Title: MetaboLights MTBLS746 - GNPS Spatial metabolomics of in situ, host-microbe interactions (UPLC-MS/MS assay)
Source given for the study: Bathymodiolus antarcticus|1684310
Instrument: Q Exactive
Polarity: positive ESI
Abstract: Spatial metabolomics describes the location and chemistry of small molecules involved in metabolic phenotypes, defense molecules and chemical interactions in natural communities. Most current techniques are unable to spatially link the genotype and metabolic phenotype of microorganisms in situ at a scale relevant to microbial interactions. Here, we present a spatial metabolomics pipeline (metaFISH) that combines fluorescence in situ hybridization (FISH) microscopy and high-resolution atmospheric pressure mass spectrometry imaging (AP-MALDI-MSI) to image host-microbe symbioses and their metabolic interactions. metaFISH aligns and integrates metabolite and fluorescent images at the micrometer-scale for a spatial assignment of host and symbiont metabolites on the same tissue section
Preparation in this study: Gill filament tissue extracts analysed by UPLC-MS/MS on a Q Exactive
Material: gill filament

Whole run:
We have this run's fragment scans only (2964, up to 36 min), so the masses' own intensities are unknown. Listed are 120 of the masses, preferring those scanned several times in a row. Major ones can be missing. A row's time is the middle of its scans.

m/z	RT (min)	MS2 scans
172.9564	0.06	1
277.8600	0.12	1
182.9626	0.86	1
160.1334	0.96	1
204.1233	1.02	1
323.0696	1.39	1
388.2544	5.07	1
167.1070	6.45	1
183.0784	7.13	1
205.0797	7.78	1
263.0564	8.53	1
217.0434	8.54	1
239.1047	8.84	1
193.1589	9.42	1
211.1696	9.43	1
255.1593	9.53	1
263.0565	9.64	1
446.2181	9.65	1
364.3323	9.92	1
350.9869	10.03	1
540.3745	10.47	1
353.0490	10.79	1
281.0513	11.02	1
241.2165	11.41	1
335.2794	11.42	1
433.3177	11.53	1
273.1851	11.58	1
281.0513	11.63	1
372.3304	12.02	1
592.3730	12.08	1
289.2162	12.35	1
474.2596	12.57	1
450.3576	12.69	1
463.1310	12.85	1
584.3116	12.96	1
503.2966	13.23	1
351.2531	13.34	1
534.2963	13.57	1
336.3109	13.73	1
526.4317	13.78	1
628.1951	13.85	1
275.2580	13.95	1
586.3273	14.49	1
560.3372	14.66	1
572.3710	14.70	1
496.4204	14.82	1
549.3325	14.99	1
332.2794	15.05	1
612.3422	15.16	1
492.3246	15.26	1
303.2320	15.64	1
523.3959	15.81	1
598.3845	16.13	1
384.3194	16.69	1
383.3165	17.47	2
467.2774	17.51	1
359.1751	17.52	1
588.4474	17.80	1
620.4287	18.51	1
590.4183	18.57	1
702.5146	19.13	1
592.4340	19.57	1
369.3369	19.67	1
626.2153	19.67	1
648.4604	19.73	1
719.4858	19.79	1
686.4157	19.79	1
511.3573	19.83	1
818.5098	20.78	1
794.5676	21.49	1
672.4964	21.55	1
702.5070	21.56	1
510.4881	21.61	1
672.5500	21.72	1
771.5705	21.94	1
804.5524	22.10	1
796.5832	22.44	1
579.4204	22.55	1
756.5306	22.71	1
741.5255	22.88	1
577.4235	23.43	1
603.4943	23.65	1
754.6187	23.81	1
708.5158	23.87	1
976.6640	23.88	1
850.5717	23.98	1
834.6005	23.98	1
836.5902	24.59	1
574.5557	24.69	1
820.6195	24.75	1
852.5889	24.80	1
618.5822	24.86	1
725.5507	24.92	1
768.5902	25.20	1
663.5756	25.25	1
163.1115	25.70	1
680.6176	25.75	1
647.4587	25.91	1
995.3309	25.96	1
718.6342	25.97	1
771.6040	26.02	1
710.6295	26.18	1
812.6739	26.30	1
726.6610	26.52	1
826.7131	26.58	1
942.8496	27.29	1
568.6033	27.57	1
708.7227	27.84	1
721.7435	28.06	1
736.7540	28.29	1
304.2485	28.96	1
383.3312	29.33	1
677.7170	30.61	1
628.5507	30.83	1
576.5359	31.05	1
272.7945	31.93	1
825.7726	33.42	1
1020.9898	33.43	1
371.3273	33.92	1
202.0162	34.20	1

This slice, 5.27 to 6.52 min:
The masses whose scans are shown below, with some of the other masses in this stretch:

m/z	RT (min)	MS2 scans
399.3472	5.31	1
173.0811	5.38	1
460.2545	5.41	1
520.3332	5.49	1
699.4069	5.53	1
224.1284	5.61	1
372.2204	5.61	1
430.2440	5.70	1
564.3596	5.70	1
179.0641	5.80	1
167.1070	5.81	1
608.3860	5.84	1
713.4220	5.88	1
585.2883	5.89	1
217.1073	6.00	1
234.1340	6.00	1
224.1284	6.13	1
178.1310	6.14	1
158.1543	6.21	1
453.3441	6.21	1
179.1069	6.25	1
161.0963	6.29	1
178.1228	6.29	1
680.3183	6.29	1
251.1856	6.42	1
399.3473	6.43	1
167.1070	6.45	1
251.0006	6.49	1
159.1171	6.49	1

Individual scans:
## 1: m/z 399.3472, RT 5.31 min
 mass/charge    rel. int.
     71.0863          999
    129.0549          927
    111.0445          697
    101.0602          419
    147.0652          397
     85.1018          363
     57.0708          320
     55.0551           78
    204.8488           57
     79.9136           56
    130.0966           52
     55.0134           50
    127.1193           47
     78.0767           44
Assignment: Likely formula C24H46O4 ([M+H]+, ion C24H47O4+). (p = 0.99). Likely class: Fatty Acyls.
Structure candidates for C24H46O4 [M+H]+, most likely first: bis(7-methyloctyl) hexanedioate, CC(C)CCCCCCOC(=O)CCCCC(=O)OCCCCCCC(C)C 16%; dinonyl hexanedioate, CCCCCCCCCOC(=O)CCCCC(=O)OCCCCCCCCC 3%; something else 81%
Annotated peaks: 147.0652 = C6H11O4+; 129.0549 = C6H9O3+; 111.0445 = C6H7O2+; 101.0602 = C5H9O2+; 85.1018 = C6H13+; 71.0863 = C5H11+; 57.0708 = C4H9+; 55.0551 = C4H7+

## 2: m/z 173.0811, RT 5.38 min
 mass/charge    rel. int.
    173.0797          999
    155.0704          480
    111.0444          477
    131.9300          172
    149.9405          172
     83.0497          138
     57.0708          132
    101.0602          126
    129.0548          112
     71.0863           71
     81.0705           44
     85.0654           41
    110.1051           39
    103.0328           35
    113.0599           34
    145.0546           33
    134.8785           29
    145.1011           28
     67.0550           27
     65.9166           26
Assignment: The ion is C8H13O4+. (p = 0.96).
Annotated peaks: 173.0797 = precursor; 155.0704 = C8H11O3+; 129.0548 = C6H9O3+; 113.0599 = C6H9O2+; 111.0444 = C6H7O2+; 101.0602 = C5H9O2+; 85.0654 = C5H9O+; 83.0497 = C5H7O+; 81.0705 = C6H9+; 71.0863 = C5H11+; 67.0550 = C5H7+; 57.0708 = C4H9+

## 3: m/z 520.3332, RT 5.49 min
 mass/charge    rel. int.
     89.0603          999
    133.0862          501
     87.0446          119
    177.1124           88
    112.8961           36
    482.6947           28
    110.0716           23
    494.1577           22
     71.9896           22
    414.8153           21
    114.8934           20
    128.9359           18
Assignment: [M+NH4]+ of C22H46O12: undecaethylene glycol, OCCOCCOCCOCCOCCOCCOCCOCCOCCOCCOCCO. (p = 0.95). Likely class: Organooxygen compounds.
Structure candidates for C22H46O12 [M+NH4]+, most likely first: undecaethylene glycol, OCCOCCOCCOCCOCCOCCOCCOCCOCCOCCOCCO 95%; something else 5%
Annotated peaks: 177.1124 = C8H17O4+ (*CCOCCOCCOCCO); 133.0862 = C6H13O3+ (*CCOCCOCCO); 89.0603 = C4H9O2+ (*CCOCCO); 87.0446 = C4H7O2+

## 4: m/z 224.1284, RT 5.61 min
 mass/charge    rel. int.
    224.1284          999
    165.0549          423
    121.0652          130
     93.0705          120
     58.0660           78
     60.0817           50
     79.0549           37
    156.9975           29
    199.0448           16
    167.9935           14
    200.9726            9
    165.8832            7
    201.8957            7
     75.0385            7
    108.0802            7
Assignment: The ion is C12H18NO3+. (p = 1.00).
Annotated peaks: 224.1284 = precursor; 165.0549 = C9H9O3+; 121.0652 = C8H9O+; 93.0705 = C7H9+; 79.0549 = C6H7+; 60.0817 = C3H10N+; 58.0660 = C3H8N+

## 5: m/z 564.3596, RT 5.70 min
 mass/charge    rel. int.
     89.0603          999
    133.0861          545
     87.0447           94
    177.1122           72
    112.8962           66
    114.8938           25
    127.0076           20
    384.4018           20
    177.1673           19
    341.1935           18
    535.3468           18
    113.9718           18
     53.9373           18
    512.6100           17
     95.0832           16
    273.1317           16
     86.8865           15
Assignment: [M+NH4]+ of C24H50O13: dodecaethylene glycol, OCCOCCOCCOCCOCCOCCOCCOCCOCCOCCOCCOCCO. (p = 0.95). Likely class: Organooxygen compounds.
Structure candidates for C24H50O13 [M+NH4]+, most likely first: dodecaethylene glycol, OCCOCCOCCOCCOCCOCCOCCOCCOCCOCCOCCOCCO 95%; something else 5%
Annotated peaks: 177.1122 = C8H17O4+ (*CCOCCOCCOCCO); 133.0861 = C6H13O3+ (*CCOCCOCCO); 89.0603 = C4H9O2+ (*CCOCCO); 87.0447 = C4H7O2+

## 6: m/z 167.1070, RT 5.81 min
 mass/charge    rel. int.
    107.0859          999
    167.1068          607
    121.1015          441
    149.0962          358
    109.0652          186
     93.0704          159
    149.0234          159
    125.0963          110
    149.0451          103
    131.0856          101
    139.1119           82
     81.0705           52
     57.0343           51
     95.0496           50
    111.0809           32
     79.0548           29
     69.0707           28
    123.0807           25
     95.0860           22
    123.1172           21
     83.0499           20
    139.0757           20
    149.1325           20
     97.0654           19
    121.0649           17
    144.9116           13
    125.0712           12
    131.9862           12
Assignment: The ion is C10H15O2+. (p = 1.00).
Annotated peaks: 167.1068 = precursor; 149.0962 = C10H13O+; 139.1119 = C9H15O+; 131.0856 = C10H11+; 125.0963 = C8H13O+; 121.1015 = C9H13+; 109.0652 = C7H9O+; 107.0859 = C8H11+; 95.0496 = C6H7O+; 93.0704 = C7H9+; 81.0705 = C6H9+; 57.0343 = C3H5O+

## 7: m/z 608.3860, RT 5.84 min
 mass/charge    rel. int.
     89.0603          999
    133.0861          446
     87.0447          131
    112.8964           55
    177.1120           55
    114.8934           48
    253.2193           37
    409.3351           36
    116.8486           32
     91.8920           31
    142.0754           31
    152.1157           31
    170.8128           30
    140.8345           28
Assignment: [M+NH4]+ of C26H54O14: HO-PEG13-OH, OCCOCCOCCOCCOCCOCCOCCOCCOCCOCCOCCOCCOCCO. (p = 0.95). Likely class: Organooxygen compounds.
Structure candidates for C26H54O14 [M+NH4]+, most likely first: HO-PEG13-OH, OCCOCCOCCOCCOCCOCCOCCOCCOCCOCCOCCOCCOCCO 95%; something else 5%
Annotated peaks: 177.1120 = C8H17O4+ (*CCOCCOCCOCCO); 133.0861 = C6H13O3+ (*CCOCCOCCO); 89.0603 = C4H9O2+ (*CCOCCO); 87.0447 = C4H7O2+

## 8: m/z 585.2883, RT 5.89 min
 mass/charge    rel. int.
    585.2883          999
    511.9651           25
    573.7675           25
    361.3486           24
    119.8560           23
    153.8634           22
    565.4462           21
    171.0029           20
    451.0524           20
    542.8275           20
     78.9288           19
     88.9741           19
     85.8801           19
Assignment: Tentative composition C24H50KO13+. Another ion of the same compound would help confirm this.

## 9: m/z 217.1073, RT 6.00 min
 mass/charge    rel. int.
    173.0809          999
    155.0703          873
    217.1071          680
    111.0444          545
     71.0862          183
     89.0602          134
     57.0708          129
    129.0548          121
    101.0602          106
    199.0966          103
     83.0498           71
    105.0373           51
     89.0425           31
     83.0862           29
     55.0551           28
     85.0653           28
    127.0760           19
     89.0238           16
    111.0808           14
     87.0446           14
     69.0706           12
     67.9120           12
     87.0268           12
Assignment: The ion is C10H17O5+. (p = 0.99).
Annotated peaks: 217.1071 = precursor; 199.0966 = C10H15O4+; 173.0809 = C8H13O4+; 155.0703 = C8H11O3+; 129.0548 = C6H9O3+; 111.0444 = C6H7O2+; 101.0602 = C5H9O2+; 89.0602 = C4H9O2+; 83.0498 = C5H7O+; 71.0862 = C5H11+; 57.0708 = C4H9+

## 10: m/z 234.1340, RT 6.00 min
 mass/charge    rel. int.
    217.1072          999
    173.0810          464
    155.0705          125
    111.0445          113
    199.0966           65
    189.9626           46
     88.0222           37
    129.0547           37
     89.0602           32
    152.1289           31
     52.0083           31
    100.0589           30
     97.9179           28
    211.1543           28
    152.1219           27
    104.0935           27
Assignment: The ion is C10H20NO5+. (p = 1.00).
Annotated peaks: 217.1072 = C10H17O5+; 199.0966 = C10H15O4+; 173.0810 = C8H13O4+; 155.0705 = C8H11O3+; 111.0445 = C6H7O2+

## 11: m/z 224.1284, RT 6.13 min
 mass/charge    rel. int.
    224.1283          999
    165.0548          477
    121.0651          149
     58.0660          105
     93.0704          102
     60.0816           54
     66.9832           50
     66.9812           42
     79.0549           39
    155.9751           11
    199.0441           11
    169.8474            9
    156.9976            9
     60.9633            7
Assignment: The ion is C12H18NO3+. (p = 0.99).
Annotated peaks: 224.1283 = precursor; 165.0548 = C9H9O3+; 121.0651 = C8H9O+; 93.0704 = C7H9+; 79.0549 = C6H7+; 60.0816 = C3H10N+; 58.0660 = C3H8N+

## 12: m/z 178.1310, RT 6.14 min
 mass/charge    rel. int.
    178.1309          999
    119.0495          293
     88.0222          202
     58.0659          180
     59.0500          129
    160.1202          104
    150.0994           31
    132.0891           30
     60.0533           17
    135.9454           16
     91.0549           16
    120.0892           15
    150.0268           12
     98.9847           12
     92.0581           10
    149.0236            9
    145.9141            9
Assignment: Tentative composition C12H17O+. The selected precursor is its M+1 isotope peak.

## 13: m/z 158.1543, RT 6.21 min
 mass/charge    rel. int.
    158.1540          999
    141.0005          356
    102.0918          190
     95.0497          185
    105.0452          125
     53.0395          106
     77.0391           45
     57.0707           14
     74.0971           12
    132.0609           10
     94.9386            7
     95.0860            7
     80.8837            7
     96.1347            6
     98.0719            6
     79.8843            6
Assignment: Likely formula C9H19NO ([M+H]+, ion C9H20NO+).

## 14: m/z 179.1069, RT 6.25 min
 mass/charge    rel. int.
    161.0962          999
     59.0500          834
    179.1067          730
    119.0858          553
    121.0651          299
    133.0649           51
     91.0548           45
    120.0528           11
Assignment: Likely formula C11H14O2 ([M+H]+, ion C11H15O2+). (p = 0.96). Likely class: Organooxygen compounds.
Structure candidates for C11H14O2 [M+H]+, most likely first: 1-[4-(2-hydroxypropan-2-yl)phenyl]ethanone, CC(=O)c1ccc(C(C)(C)O)cc1 31%; 1-[3-(2-hydroxypropan-2-yl)phenyl]ethanone, CC(=O)c1cccc(C(C)(C)O)c1 8%; something else 61%
Annotated peaks: 179.1067 = precursor; 161.0962 = C11H13O+; 133.0649 = C9H9O+; 121.0651 = C8H9O+; 119.0858 = C9H11+; 91.0548 = C7H7+; 59.0500 = C3H7O+

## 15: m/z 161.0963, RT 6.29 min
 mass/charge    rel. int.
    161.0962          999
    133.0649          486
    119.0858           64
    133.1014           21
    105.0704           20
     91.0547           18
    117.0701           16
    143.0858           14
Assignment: The ion is C11H13O+. (p = 1.00).
Annotated peaks: 161.0962 = precursor; 133.1014 = C10H13+; 133.0649 = C9H9O+; 119.0858 = C9H11+; 105.0704 = C8H9+

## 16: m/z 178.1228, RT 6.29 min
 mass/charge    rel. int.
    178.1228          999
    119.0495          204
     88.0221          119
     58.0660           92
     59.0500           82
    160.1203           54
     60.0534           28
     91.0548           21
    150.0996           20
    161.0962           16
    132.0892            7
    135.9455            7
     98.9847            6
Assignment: Losses from the precursor: C3H9N to 119.0495. Small ions: 91.0548 C7H7+. Formula: undetermined. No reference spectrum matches.

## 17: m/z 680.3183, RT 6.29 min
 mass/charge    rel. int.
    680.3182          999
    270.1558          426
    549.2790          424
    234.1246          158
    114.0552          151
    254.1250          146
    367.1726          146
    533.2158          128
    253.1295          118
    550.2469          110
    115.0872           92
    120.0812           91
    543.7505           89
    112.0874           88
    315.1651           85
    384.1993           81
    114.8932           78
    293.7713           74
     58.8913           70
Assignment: Small ions: 120.0812 C8H10N+, 115.0872 C5H11N2O+, 114.0552 C5H8NO2+, 112.0874 C5H10N3+. Formula: undetermined. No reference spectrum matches.

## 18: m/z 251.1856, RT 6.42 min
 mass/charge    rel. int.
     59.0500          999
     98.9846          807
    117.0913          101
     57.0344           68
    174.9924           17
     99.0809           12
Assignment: Likely formula C12H26O5 ([M+H]+, ion C12H27O5+). (p = 0.96). Likely class: Organooxygen compounds.
Structure candidates for C12H26O5 [M+H]+, most likely first: Tetrapropylene glycol, CC(O)COC(C)COC(C)COC(C)CO 46%; 3-[3-[3-(3-hydroxypropoxy)propoxy]propoxy]propan-1-ol, OCCCOCCCOCCCOCCCO 10%; CC(O)COCC(C)OC(C)COCC(C)O 6%; CC(O)COC(C)COCC(C)OCC(C)O 6%; 1-[2-[2-(2-hydroxypropoxy)propoxy]propoxy]propan-2-ol, CC(O)COCC(C)OCC(C)OCC(C)O 6%; something else 26%
Annotated peaks: 117.0913 = C6H13O2+; 59.0500 = C3H7O+; 57.0344 = C3H5O+

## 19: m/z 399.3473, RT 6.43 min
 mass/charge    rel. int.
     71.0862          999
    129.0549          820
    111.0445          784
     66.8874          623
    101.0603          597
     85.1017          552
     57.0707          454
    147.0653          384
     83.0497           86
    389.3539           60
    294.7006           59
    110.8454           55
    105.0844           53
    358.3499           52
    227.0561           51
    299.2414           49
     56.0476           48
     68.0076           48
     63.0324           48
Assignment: Likely formula C24H46O4 ([M+H]+, ion C24H47O4+). (p = 0.97). Likely class: Fatty Acyls.
Structure candidates for C24H46O4 [M+H]+, most likely first: bis(7-methyloctyl) hexanedioate, CC(C)CCCCCCOC(=O)CCCCC(=O)OCCCCCCC(C)C 16%; dinonyl hexanedioate, CCCCCCCCCOC(=O)CCCCC(=O)OCCCCCCCCC 3%; something else 81%
Annotated peaks: 147.0653 = C6H11O4+; 129.0549 = C6H9O3+; 111.0445 = C6H7O2+; 101.0603 = C5H9O2+; 85.1017 = C6H13+; 83.0497 = C5H7O+; 71.0862 = C5H11+; 57.0707 = C4H9+

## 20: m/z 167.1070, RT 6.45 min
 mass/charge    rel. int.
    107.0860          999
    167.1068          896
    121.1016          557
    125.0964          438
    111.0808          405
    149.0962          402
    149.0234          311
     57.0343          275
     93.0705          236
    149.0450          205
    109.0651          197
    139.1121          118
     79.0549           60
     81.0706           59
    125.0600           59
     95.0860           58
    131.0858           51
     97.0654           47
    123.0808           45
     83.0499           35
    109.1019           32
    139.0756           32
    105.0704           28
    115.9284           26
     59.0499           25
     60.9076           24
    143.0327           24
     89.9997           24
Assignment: The ion is C10H15O2+. (p = 1.00).
Annotated peaks: 167.1068 = precursor; 149.0962 = C10H13O+; 139.1121 = C9H15O+; 131.0858 = C10H11+; 125.0964 = C8H13O+; 125.0600 = C7H9O2+; 123.0808 = C8H11O+; 121.1016 = C9H13+; 111.0808 = C7H11O+; 109.0651 = C7H9O+; 107.0860 = C8H11+; 97.0654 = C6H9O+; 95.0860 = C7H11+; 93.0705 = C7H9+; 81.0706 = C6H9+; 79.0549 = C6H7+; 57.0343 = C3H5O+

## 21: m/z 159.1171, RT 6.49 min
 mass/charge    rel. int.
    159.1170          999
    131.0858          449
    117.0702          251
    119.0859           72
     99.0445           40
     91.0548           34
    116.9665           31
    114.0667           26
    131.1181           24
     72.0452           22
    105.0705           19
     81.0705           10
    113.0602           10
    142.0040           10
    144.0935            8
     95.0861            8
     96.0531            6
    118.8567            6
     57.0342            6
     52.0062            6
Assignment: The ion is C12H15+. (p = 1.00).
Annotated peaks: 159.1170 = precursor; 131.0858 = C10H11+; 119.0859 = C9H11+; 117.0702 = C9H9+; 105.0705 = C8H9+; 91.0548 = C7H7+

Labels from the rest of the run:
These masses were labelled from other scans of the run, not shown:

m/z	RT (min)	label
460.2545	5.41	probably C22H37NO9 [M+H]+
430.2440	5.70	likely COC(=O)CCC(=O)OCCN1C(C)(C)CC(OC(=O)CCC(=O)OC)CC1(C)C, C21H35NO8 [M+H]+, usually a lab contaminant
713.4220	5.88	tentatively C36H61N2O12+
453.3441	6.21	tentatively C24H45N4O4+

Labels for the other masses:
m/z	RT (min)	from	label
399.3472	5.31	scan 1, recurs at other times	probably C24H46O4 [M+H]+ (perhaps background, or a peak's tail)
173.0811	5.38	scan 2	C8H13O4+
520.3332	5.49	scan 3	undecaethylene glycol, C22H46O12 [M+NH4]+, usually a lab contaminant
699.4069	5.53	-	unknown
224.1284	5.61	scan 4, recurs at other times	C12H18NO3+ (perhaps background, or a peak's tail)
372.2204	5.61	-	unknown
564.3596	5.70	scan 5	dodecaethylene glycol, C24H50O13 [M+NH4]+, usually a lab contaminant
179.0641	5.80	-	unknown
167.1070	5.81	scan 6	C10H15O2+
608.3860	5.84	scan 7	HO-PEG13-OH, C26H54O14 [M+NH4]+, usually a lab contaminant
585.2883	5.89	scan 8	tentatively C24H50KO13+
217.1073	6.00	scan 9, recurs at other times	C10H17O5+ (perhaps background, or a peak's tail)
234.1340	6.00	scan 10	C10H20NO5+
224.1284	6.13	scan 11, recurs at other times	C12H18NO3+ (perhaps background, or a peak's tail)
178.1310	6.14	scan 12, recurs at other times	perhaps an isotope peak of C12H17O+ (perhaps background, or a peak's tail)
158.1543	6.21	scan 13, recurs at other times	probably C9H19NO [M+H]+ (perhaps background, or a peak's tail)
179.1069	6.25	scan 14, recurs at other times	probably C11H14O2 [M+H]+ (perhaps background, or a peak's tail)
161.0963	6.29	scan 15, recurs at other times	C11H13O+ (perhaps background, or a peak's tail)
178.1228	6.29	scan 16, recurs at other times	unknown (perhaps background, or a peak's tail)
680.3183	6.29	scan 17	unknown
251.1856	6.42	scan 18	probably C12H26O5 [M+H]+
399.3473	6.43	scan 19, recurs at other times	probably C24H46O4 [M+H]+ (perhaps background, or a peak's tail)
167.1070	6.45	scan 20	C10H15O2+
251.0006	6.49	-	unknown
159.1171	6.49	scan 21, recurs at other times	C12H15+ (perhaps background, or a peak's tail)